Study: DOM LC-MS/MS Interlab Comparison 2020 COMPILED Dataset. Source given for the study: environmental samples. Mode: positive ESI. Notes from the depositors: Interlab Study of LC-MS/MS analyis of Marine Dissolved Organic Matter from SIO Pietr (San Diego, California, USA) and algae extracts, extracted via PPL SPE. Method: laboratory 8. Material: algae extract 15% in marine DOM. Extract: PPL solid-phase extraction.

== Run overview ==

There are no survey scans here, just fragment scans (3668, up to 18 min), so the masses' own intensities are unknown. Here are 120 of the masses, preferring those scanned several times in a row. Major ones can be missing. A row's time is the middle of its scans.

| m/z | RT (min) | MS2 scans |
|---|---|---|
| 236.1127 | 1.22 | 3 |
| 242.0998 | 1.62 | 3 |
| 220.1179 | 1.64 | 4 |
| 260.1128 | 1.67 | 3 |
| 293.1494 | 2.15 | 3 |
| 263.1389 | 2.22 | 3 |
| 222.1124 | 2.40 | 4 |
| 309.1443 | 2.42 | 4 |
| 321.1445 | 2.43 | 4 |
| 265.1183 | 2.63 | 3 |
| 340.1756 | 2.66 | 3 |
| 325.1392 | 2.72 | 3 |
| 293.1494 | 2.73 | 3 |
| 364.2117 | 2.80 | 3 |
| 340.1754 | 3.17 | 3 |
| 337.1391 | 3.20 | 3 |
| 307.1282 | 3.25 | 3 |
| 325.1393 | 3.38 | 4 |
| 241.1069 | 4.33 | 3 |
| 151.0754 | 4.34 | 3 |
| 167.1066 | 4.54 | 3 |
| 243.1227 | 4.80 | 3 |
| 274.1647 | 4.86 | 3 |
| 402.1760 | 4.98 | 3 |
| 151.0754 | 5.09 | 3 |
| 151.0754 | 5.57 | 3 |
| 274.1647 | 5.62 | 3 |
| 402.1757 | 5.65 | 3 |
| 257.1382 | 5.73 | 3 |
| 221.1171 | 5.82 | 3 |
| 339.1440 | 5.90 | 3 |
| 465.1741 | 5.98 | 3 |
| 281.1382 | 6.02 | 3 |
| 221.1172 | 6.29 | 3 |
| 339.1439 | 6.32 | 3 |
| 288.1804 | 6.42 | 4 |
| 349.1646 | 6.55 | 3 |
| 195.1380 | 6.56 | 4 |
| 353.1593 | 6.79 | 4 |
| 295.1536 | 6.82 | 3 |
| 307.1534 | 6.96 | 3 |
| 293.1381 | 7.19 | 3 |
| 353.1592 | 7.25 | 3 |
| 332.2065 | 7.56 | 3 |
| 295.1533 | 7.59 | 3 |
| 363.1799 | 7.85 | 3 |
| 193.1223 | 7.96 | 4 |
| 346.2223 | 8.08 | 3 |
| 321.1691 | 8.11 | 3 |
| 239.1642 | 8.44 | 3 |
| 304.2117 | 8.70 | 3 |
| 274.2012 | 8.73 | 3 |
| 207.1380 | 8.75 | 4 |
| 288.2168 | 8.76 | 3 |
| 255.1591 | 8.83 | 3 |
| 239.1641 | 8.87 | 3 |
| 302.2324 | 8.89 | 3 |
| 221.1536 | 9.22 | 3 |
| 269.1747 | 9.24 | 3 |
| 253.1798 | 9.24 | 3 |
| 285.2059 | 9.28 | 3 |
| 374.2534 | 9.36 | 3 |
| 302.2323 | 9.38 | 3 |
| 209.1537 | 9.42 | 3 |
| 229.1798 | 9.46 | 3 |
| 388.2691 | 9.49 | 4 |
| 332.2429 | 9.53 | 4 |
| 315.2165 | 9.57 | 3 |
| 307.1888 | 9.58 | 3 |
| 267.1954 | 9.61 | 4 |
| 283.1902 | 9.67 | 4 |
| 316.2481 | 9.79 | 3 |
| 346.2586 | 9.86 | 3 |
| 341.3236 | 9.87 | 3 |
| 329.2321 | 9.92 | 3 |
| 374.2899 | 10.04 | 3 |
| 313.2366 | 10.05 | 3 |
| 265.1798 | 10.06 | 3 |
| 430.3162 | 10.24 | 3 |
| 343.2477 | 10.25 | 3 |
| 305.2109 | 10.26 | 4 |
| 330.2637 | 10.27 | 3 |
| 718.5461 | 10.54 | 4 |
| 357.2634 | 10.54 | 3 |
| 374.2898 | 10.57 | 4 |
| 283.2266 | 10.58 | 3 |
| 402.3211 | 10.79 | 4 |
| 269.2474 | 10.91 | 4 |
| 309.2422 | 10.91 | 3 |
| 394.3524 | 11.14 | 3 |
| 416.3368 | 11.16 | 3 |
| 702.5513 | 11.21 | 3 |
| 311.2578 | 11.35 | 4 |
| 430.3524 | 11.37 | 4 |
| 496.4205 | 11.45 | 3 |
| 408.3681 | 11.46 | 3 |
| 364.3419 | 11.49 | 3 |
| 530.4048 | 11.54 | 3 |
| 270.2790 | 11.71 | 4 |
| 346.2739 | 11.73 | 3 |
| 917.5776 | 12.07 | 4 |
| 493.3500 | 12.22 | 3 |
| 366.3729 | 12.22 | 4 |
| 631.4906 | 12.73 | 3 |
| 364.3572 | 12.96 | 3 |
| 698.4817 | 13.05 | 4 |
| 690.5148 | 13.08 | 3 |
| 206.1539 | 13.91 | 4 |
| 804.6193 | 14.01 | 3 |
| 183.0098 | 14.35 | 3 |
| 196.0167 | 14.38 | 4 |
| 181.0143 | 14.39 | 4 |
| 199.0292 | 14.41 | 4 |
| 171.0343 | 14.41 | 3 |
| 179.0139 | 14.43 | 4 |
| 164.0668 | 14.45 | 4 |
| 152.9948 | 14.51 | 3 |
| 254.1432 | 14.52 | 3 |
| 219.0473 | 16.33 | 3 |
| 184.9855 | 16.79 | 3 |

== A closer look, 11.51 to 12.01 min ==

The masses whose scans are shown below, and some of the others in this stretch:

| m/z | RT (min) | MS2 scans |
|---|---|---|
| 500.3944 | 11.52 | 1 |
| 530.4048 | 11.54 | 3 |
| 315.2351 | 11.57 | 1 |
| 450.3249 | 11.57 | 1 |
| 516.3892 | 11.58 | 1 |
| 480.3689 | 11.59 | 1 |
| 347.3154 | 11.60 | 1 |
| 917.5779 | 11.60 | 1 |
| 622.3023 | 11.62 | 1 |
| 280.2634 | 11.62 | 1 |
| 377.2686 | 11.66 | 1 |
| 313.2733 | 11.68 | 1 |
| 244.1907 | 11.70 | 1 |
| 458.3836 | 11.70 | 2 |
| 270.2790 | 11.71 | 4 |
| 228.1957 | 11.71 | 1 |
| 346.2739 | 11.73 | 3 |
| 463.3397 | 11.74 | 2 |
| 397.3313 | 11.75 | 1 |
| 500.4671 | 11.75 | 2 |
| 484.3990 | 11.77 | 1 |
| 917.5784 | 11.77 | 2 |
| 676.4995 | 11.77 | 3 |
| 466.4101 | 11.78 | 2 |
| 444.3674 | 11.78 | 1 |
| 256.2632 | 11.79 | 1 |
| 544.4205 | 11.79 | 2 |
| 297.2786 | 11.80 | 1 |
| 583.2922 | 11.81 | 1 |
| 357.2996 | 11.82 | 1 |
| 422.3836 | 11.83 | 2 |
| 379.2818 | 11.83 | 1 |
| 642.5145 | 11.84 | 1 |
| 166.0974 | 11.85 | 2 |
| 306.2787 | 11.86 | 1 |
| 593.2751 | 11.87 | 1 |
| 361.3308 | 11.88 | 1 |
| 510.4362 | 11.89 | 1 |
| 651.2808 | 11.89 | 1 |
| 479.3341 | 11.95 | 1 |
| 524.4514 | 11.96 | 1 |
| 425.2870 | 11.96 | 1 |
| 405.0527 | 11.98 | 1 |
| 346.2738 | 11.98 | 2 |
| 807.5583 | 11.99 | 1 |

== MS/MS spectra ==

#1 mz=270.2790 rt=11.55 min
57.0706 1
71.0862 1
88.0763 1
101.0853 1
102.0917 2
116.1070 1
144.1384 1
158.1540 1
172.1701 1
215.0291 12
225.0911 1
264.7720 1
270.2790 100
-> C17H36NO+; most likely C17H35NO as [M+H]+. No structure assigned.

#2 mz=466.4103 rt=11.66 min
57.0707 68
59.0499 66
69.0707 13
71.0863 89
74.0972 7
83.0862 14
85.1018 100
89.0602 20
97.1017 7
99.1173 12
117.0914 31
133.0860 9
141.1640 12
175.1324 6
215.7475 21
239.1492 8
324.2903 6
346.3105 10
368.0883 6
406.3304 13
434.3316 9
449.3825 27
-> C25H56NO6+; most likely C25H52O6 as [M+NH4]+. No structure assigned. Estimated probability 0.97. Likely class: Organooxygen compounds.
Annotated peaks:
239.1492 C10H23O6+
175.1324 C9H19O3+
141.1640 C10H21+
117.0914 C6H13O2+
99.1173 C7H15+
97.1017 C7H13+
85.1018 C6H13+
83.0862 C6H11+
71.0863 C5H11+
69.0707 C5H9+
59.0499 C3H7O+
57.0707 C4H9+
Candidates for C25H52O6 [M+NH4]+, with the chance of each:
17% CCCCCCCCCCOC(C)COC(C)COC(C)COC(C)COC(C)CO
16% CCCCCCCCCCOCC(C)OCC(C)OCC(C)OCC(C)OCC(C)O (in silico)
67% not listed

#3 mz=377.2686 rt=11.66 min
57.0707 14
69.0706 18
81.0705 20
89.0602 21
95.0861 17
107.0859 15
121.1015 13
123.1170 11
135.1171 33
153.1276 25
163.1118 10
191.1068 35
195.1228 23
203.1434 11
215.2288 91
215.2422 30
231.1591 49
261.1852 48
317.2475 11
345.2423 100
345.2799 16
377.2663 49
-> C23H37O4+; most likely C23H36O4 as [M+H]+. No structure assigned. Estimated probability 0.84.
Annotated peaks:
377.2663 C23H37O4+ (precursor)
345.2423 C22H33O3+ (loss of CH4O)
317.2475 C21H33O2+ (loss of C2H4O2)
261.1852 C17H25O2+
231.1591 C12H23O4+
203.1434 C14H19O+
191.1068 C12H15O2+
163.1118 C11H15O+
153.1276 C10H17O+
135.1171 C10H15+
123.1170 C9H15+
121.1015 C9H13+
107.0859 C8H11+
95.0861 C7H11+
81.0705 C6H9+
69.0706 C5H9+
57.0707 C4H9+

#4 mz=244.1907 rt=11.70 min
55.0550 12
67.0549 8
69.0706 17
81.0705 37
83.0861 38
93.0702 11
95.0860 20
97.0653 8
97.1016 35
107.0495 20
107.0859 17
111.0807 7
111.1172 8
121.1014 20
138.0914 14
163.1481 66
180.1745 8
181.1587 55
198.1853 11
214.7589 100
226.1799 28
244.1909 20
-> C13H26NO3+; most likely C13H25NO3 as [M+H]+. No structure assigned. Estimated probability 0.88. Likely class: Fatty Acyls.
Annotated peaks:
244.1909 C13H26NO3+ (precursor)
226.1799 C13H24NO2+ (loss of H2O)
198.1853 C12H24NO+ (loss of CH2O2)
181.1587 C12H21O+ (loss of CH5NO2)
180.1745 C12H22N+ (loss of CH2O2 + H2O)
163.1481 C12H19+
121.1014 C9H13+
111.1172 C8H15+
111.0807 C7H11O+
107.0859 C8H11+
107.0495 C7H7O+
97.1016 C7H13+
97.0653 C6H9O+
95.0860 C7H11+
93.0702 C7H9+
83.0861 C6H11+
81.0705 C6H9+
69.0706 C5H9+
67.0549 C5H7+
55.0550 C4H7+
Candidates for C13H25NO3 [M+H]+, with the chance of each:
13% 13-amino-13-oxotridecanoic acid, NC(=O)CCCCCCCCCCCC(=O)O (in silico)
87% not listed

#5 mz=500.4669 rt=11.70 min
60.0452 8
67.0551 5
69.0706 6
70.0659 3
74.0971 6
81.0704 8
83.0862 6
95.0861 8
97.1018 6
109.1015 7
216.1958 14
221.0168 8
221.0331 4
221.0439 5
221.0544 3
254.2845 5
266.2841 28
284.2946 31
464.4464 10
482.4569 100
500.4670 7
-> Tentatively the lipid Cer 30:0;O3 (C30H61NO4, [M+H]+). Estimated probability 0.52.
Annotated peaks:
500.4670 C30H62NO4+ (precursor)
482.4569 C30H60NO3+ (loss of H2O)
464.4464 C30H58NO2+ (loss of 2 H2O)
284.2946 C18H38NO+
266.2841 C18H36N+
254.2845 C17H36N+
216.1958 C12H26NO2+
109.1015 C8H13+
97.1018 C7H13+
95.0861 C7H11+
83.0862 C6H11+
81.0704 C6H9+
74.0971 C4H12N+
69.0706 C5H9+
67.0551 C5H7+
60.0452 C2H6NO+

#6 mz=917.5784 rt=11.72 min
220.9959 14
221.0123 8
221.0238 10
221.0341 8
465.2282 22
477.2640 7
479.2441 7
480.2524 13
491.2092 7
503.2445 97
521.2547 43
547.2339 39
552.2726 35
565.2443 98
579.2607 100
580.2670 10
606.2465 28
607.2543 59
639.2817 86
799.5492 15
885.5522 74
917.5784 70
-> Ion formula probably C56H77N4O7+. Estimated probability 0.54.
Annotated peaks:
917.5784 C56H77N4O7+ (precursor)
885.5522 C55H73N4O6+ (loss of CH4O)
799.5492 C49H73N3O6+•
639.2817 C36H39N4O7+
579.2607 C34H35N4O5+
565.2443 C33H33N4O5+
552.2726 C30H38N3O7+
547.2339 C33H31N4O4+
491.2092 C30H27N4O3+
477.2640 C30H37O5+
Candidates for C56H76N4O7 [M+H]+, with the chance of each:
27% C=Cc1c(C)c2cc3nc(c4c5nc(cc6[nH]c(cc1[nH]2)c(C)c6CC)C(C)=C5C(=O)OC4(OC)C(=O)OC)C(CCC(=O)OCC=C(C)CCCC(C)CCCC(C)CCCC(C)C)C3C
4% C=Cc1c2[nH]c(c1C)C=C1N=C(C(=C(O)C(=O)OC)C3=NC(=CC4=NC(=C2)C(C)=C4CC)C(C)=C3C(=O)OC)C(CCC(=O)OCC=C(C)CCCC(C)CCCC(C)CCCC(C)C)C1C
69% not listed

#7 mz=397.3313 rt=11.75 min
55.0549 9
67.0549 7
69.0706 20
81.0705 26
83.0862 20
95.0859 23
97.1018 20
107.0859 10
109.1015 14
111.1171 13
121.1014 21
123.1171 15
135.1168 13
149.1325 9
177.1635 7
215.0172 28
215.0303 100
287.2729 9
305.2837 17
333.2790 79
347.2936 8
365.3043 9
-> C24H45O4+; most likely C24H44O4 as [M+H]+. No structure assigned. Estimated probability 0.84. Likely class: Fatty Acyls.
Annotated peaks:
333.2790 C22H37O2+
305.2837 C21H37O+ (loss of C3H8O3)
177.1635 C13H21+
149.1325 C11H17+
135.1168 C10H15+
123.1171 C9H15+
121.1014 C9H13+
111.1171 C8H15+
109.1015 C8H13+
107.0859 C8H11+
97.1018 C7H13+
95.0859 C7H11+
83.0862 C6H11+
81.0705 C6H9+
69.0706 C5H9+
67.0549 C5H7+
55.0549 C4H7+
Candidates for C24H44O4 [M+H]+, with the chance of each:
44% dimethyl (E)-docos-11-enedioate, COC(=O)CCCCCCCCCC=CCCCCCCCCCC(=O)OC
56% not listed

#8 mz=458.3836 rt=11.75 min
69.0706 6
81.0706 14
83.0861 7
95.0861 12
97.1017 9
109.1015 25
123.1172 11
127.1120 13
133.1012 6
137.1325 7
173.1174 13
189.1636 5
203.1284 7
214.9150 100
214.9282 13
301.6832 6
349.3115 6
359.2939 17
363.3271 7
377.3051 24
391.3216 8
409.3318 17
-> Ion formula probably C26H52NO5+.

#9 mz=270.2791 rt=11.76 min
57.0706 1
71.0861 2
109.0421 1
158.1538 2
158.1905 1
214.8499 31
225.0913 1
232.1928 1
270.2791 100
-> Ion formula probably C17H36NO+. This scan alone may not settle the call.

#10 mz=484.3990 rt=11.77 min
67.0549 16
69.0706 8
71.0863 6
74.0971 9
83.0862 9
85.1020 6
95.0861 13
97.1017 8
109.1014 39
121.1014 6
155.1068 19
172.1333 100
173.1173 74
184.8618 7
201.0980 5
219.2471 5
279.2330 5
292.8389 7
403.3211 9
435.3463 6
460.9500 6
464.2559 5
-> Composition C28H54NO5+; not identified further. Estimated probability 0.96.
Annotated peaks:
403.3211 C26H43O3+
279.2330 C18H31O2+
173.1173 C9H17O3+
172.1333 C9H18NO2+
155.1068 C9H15O2+
121.1014 C9H13+
109.1014 C8H13+
97.1017 C7H13+
95.0861 C7H11+
85.1020 C6H13+
83.0862 C6H11+
71.0863 C5H11+
69.0706 C5H9+
67.0549 C5H7+

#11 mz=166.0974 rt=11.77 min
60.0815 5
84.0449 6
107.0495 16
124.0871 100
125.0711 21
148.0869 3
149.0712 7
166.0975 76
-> C8H12N3O+; most likely C8H11N3O as [M+H]+. No structure assigned. Estimated probability 0.86.
Annotated peaks:
166.0975 C8H12N3O+ (precursor)
149.0712 C8H9N2O+ (loss of NH3)
125.0711 C6H9N2O+ (loss of C2H3N)
124.0871 C6H10N3+ (loss of C2H2O)
107.0495 C7H7O+ (loss of CH5N3)
84.0449 C4H6NO+ (loss of C4H6N2)
Candidates for C8H11N3O [M+H]+, with the chance of each:
9% N-(2,5-dimethylpyrimidin-4-yl)acetamide, CC(=O)Nc1nc(C)ncc1C (in silico)
4% CC(=O)Nc1cnc(C)nc1C (in silico)
4% CC(=O)Nc1nc(C)cnc1C (in silico)
83% not listed

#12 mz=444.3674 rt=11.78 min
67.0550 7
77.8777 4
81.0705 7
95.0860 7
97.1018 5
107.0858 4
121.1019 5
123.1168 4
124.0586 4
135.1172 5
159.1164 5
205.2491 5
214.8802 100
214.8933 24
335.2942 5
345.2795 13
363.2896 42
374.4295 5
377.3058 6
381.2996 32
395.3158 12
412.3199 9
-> Ion formula probably C25H50NO5+. This scan alone may not settle the call.

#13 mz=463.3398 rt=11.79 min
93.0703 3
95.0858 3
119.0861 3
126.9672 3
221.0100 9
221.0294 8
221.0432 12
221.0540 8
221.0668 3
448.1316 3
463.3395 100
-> Composition C26H48NaO5+; not identified further. Another ion of the same compound would help confirm this.

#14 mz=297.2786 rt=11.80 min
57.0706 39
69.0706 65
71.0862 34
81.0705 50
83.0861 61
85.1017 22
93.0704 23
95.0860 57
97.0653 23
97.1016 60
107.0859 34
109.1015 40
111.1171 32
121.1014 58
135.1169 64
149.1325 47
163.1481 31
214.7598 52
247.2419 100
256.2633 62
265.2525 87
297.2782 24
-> Composition C19H37O2+; not identified further. Estimated probability 1.00. Likely class: Fatty Acyls.
Annotated peaks:
297.2782 C19H37O2+ (precursor)
265.2525 C18H33O+ (loss of CH4O)
247.2419 C18H31+
163.1481 C12H19+
149.1325 C11H17+
135.1169 C10H15+
121.1014 C9H13+
111.1171 C8H15+
109.1015 C8H13+
107.0859 C8H11+
97.1016 C7H13+
97.0653 C6H9O+
95.0860 C7H11+
93.0704 C7H9+
85.1017 C6H13+
83.0861 C6H11+
81.0705 C6H9+
71.0862 C5H11+
69.0706 C5H9+
57.0706 C4H9+

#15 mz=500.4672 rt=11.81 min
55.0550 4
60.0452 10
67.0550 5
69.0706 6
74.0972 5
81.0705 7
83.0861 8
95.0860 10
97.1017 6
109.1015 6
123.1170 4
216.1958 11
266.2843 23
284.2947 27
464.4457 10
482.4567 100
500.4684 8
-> Composition C30H62NO4+; not identified further. Estimated probability 1.00. Likely class: Sphingolipids.
Annotated peaks:
500.4684 C30H62NO4+ (precursor)
482.4567 C30H60NO3+ (loss of H2O)
464.4457 C30H58NO2+ (loss of 2 H2O)
284.2947 C18H38NO+
266.2843 C18H36N+
216.1958 C12H26NO2+
109.1015 C8H13+
97.1017 C7H13+
95.0860 C7H11+
83.0861 C6H11+
81.0705 C6H9+
74.0972 C4H12N+
69.0706 C5H9+
67.0550 C5H7+
60.0452 C2H6NO+

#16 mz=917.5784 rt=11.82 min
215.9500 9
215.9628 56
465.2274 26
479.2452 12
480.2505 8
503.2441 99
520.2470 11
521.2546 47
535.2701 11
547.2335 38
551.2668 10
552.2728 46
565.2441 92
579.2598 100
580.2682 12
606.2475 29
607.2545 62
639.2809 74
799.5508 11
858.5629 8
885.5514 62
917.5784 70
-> Ion formula probably C56H77N4O7+. Estimated probability 0.54.
Annotated peaks:
917.5784 C56H77N4O7+ (precursor)
639.2809 C36H39N4O7+
607.2545 C35H35N4O6+
606.2475 C35H34N4O6+•
580.2682 C34H36N4O5+•
579.2598 C34H35N4O5+
565.2441 C33H33N4O5+
552.2728 C30H38N3O7+
551.2668 C33H35N4O4+
547.2335 C33H31N4O4+
480.2505 C27H34N3O5+
465.2274 C28H33O6+
Candidates for C56H76N4O7 [M+H]+, with the chance of each:
27% C=Cc1c(C)c2cc3nc(c4c5nc(cc6[nH]c(cc1[nH]2)c(C)c6CC)C(C)=C5C(=O)OC4(OC)C(=O)OC)C(CCC(=O)OCC=C(C)CCCC(C)CCCC(C)CCCC(C)C)C3C
4% C=Cc1c2[nH]c(c1C)C=C1N=C(C(=C(O)C(=O)OC)C3=NC(=CC4=NC(=C2)C(C)=C4CC)C(C)=C3C(=O)OC)C(CCC(=O)OCC=C(C)CCCC(C)CCCC(C)CCCC(C)C)C1C
69% not listed

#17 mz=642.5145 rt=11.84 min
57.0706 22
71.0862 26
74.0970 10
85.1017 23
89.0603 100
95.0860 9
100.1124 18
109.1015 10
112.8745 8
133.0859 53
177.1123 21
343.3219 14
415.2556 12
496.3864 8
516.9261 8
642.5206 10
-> [M+NH4]+ of C33H68O10; a weak lead is CCCCCCCCCCCCCCCOCCOCCOCCOCCOCCOCCOCCOCCOCCO or something close to it. Estimated probability 0.56. Likely class: Organooxygen compounds.
Annotated peaks:
642.5206 C33H72NO10+ (precursor)
496.3864 C25H54NO8+
415.2556 C18H39O10+
343.3219 C21H43O3+
177.1123 C8H17O4+
133.0859 C6H13O3+
109.1015 C8H13+
95.0860 C7H11+
89.0603 C4H9O2+
85.1017 C6H13+
71.0862 C5H11+
57.0706 C4H9+

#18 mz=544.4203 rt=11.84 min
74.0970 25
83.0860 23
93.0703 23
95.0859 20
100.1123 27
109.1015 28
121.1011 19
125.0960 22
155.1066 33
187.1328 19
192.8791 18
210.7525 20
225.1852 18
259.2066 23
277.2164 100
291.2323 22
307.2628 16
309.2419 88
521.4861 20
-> Ion formula probably C30H58NO7+. This scan alone may not settle the call. Estimated probability 0.70.
Annotated peaks:
291.2323 C19H31O2+
277.2164 C18H29O2+
259.2066 C18H27O+
225.1852 C14H25O2+
187.1328 C10H19O3+
155.1066 C9H15O2+
125.0960 C8H13O+
121.1011 C9H13+
109.1015 C8H13+
100.1123 C6H14N+
95.0859 C7H11+
93.0703 C7H9+
83.0860 C6H11+
74.0970 C4H12N+

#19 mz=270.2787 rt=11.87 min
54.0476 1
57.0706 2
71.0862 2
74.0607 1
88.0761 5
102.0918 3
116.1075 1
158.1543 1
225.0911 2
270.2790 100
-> [M+H]+ of C17H35NO; a weak lead is Heptadecanamide, CCCCCCCCCCCCCCCCC(N)=O or something close to it. Estimated probability 0.56. Likely class: Fatty Acyls.
Annotated peaks:
270.2790 C17H36NO+ (precursor)
158.1543 C9H20NO+
116.1075 C6H14NO+
102.0918 C5H12NO+
88.0761 C4H10NO+
74.0607 C3H8NO+
71.0862 C5H11+
57.0706 C4H9+

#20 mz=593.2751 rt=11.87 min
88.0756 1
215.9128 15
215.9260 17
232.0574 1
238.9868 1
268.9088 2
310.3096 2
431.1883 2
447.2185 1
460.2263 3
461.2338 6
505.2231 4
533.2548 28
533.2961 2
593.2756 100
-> Composition C35H37N4O5+; not identified further. Another ion of the same compound would help confirm this. Estimated probability 0.93.
Annotated peaks:
593.2756 C35H37N4O5+ (precursor)
533.2548 C33H33N4O3+ (loss of C2H4O2)
505.2231 C31H29N4O3+ (loss of C4H8O2)
447.2185 C29H27N4O+
431.1883 C28H23N4O+
88.0756 C4H10NO+

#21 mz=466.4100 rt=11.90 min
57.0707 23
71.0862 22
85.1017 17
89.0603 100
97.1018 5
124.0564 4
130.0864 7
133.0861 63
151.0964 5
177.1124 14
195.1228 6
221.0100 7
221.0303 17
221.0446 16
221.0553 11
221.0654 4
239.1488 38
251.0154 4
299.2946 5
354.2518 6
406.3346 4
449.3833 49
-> [M+NH4]+ of C25H52O6; a weak lead is CCCCCCCCCCCCCCCOCCOCCOCCOCCOCCO or something close to it. Estimated probability 0.54. Likely class: Organooxygen compounds.
Annotated peaks:
449.3833 C25H53O6+ (loss of NH3)
239.1488 C10H23O6+
195.1228 C8H19O5+
151.0964 C6H15O4+
97.1018 C7H13+
85.1017 C6H13+
71.0862 C5H11+
57.0707 C4H9+

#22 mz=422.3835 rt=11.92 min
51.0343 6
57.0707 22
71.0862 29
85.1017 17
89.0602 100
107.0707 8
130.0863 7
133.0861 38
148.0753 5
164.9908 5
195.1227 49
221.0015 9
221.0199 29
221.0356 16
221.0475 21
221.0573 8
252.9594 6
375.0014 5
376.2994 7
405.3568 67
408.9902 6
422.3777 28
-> [M+NH4]+ of C23H48O5; a weak lead is 2-[2-[2-(2-pentadecoxyethoxy)ethoxy]ethoxy]ethanol, CCCCCCCCCCCCCCCOCCOCCOCCOCCO or something close to it. Estimated probability 0.68. Likely class: Organooxygen compounds.
Annotated peaks:
195.1227 C8H19O5+
107.0707 C4H11O3+
85.1017 C6H13+
71.0862 C5H11+
57.0707 C4H9+

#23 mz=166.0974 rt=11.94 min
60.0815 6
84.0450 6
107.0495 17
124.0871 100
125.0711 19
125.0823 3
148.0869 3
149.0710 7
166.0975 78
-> C8H12N3O+; most likely C8H11N3O as [M+H]+. No structure assigned. Estimated probability 0.86.
Annotated peaks:
166.0975 C8H12N3O+ (precursor)
149.0710 C8H9N2O+ (loss of NH3)
125.0711 C6H9N2O+ (loss of C2H3N)
124.0871 C6H10N3+ (loss of C2H2O)
107.0495 C7H7O+ (loss of CH5N3)
84.0450 C4H6NO+ (loss of C4H6N2)
Candidates for C8H11N3O [M+H]+, with the chance of each:
9% N-(2,5-dimethylpyrimidin-4-yl)acetamide, CC(=O)Nc1nc(C)ncc1C (in silico)
4% CC(=O)Nc1cnc(C)nc1C (in silico)
4% CC(=O)Nc1nc(C)cnc1C (in silico)
83% not listed

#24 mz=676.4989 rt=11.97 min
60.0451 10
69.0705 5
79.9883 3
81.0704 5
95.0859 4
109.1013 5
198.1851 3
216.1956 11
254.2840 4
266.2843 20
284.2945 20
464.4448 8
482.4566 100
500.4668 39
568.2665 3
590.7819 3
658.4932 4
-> C36H70NO10+; most likely C36H69NO10 as [M+H]+. No structure assigned. Estimated probability 0.96.
Annotated peaks:
500.4668 C30H62NO4+
482.4566 C30H60NO3+
284.2945 C18H38NO+
266.2843 C18H36N+
254.2840 C17H36N+
216.1956 C12H26NO2+
109.1013 C8H13+
95.0859 C7H11+
81.0704 C6H9+
69.0705 C5H9+
60.0451 C2H6NO+
Candidates for C36H69NO10 [M+H]+, with the chance of each:
19% CCCCCCCCCCCCCCCC(O)C(COC1OC(C(=O)O)C(O)C(O)C1O)NC(=O)C(O)CCCCCCCCCC (in silico)
81% not listed

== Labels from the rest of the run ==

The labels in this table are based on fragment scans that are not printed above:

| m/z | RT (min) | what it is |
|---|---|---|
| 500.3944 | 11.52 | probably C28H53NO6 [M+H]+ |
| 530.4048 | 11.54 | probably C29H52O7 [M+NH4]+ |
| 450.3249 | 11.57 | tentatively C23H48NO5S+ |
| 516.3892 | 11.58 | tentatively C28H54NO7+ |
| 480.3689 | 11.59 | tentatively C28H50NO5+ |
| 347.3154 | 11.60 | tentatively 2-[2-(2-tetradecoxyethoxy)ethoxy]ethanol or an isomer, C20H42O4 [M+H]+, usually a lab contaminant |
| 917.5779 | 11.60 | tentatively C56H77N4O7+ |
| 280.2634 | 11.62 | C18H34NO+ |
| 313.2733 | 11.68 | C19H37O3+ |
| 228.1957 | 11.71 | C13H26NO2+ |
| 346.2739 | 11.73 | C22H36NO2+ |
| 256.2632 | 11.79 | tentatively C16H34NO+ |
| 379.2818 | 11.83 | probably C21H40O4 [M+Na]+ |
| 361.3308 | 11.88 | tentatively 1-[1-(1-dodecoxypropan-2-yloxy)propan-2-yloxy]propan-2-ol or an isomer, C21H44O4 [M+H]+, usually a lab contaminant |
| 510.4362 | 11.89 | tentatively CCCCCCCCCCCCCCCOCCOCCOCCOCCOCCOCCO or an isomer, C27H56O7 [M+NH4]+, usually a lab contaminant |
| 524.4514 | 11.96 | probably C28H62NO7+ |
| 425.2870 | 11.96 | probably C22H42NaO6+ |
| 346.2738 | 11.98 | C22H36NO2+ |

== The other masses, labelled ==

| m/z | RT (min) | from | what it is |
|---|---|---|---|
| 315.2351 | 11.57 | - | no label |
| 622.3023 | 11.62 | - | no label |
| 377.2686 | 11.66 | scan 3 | probably C23H36O4 [M+H]+ |
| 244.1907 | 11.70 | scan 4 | probably C13H25NO3 [M+H]+ |
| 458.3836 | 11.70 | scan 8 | tentatively C26H52NO5+ |
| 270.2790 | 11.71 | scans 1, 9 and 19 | tentatively Heptadecanamide or an isomer, C17H35NO [M+H]+, usually a lab contaminant |
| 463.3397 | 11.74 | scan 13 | probably C26H48NaO5+ |
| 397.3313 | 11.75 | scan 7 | probably C24H44O4 [M+H]+ |
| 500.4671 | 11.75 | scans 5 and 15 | tentatively Cer 30:0;O3, C30H61NO4 [M+H]+ |
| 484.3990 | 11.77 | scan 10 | C28H54NO5+ |
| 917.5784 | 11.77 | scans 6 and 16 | tentatively C56H77N4O7+ |
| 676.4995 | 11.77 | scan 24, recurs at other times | probably C36H69NO10 [M+H]+ (perhaps background, or a peak's tail) |
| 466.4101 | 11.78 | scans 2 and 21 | tentatively CCCCCCCCCCCCCCCOCCOCCOCCOCCOCCO or an isomer, C25H52O6 [M+NH4]+, usually a lab contaminant |
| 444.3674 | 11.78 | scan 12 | tentatively C25H50NO5+ |
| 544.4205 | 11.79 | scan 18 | tentatively C30H58NO7+ |
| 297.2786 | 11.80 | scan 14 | C19H37O2+ |
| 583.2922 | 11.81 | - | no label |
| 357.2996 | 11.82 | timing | probably [M+H]+ of the molecule that gives 379.2818 (C21H40O4) |
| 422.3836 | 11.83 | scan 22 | tentatively 2-[2-[2-(2-pentadecoxyethoxy)ethoxy]ethoxy]ethanol or an isomer, C23H48O5 [M+NH4]+, usually a lab contaminant |
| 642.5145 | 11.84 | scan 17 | tentatively CCCCCCCCCCCCCCCOCCOCCOCCOCCOCCOCCOCCOCCOCCO or an isomer, C33H68O10 [M+NH4]+, usually a lab contaminant |
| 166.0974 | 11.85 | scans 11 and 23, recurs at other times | probably C8H11N3O [M+H]+ (perhaps background, or a peak's tail) |
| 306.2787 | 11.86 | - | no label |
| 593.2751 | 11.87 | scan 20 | probably C35H37N4O5+ |
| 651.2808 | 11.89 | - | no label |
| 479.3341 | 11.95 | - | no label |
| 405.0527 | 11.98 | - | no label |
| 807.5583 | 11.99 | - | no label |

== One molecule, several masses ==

- At 11.83 min, 2 masses probably come from one molecule, C21H40O4: 379.2818 [M+Na]+ and 357.2996 [M+H]+.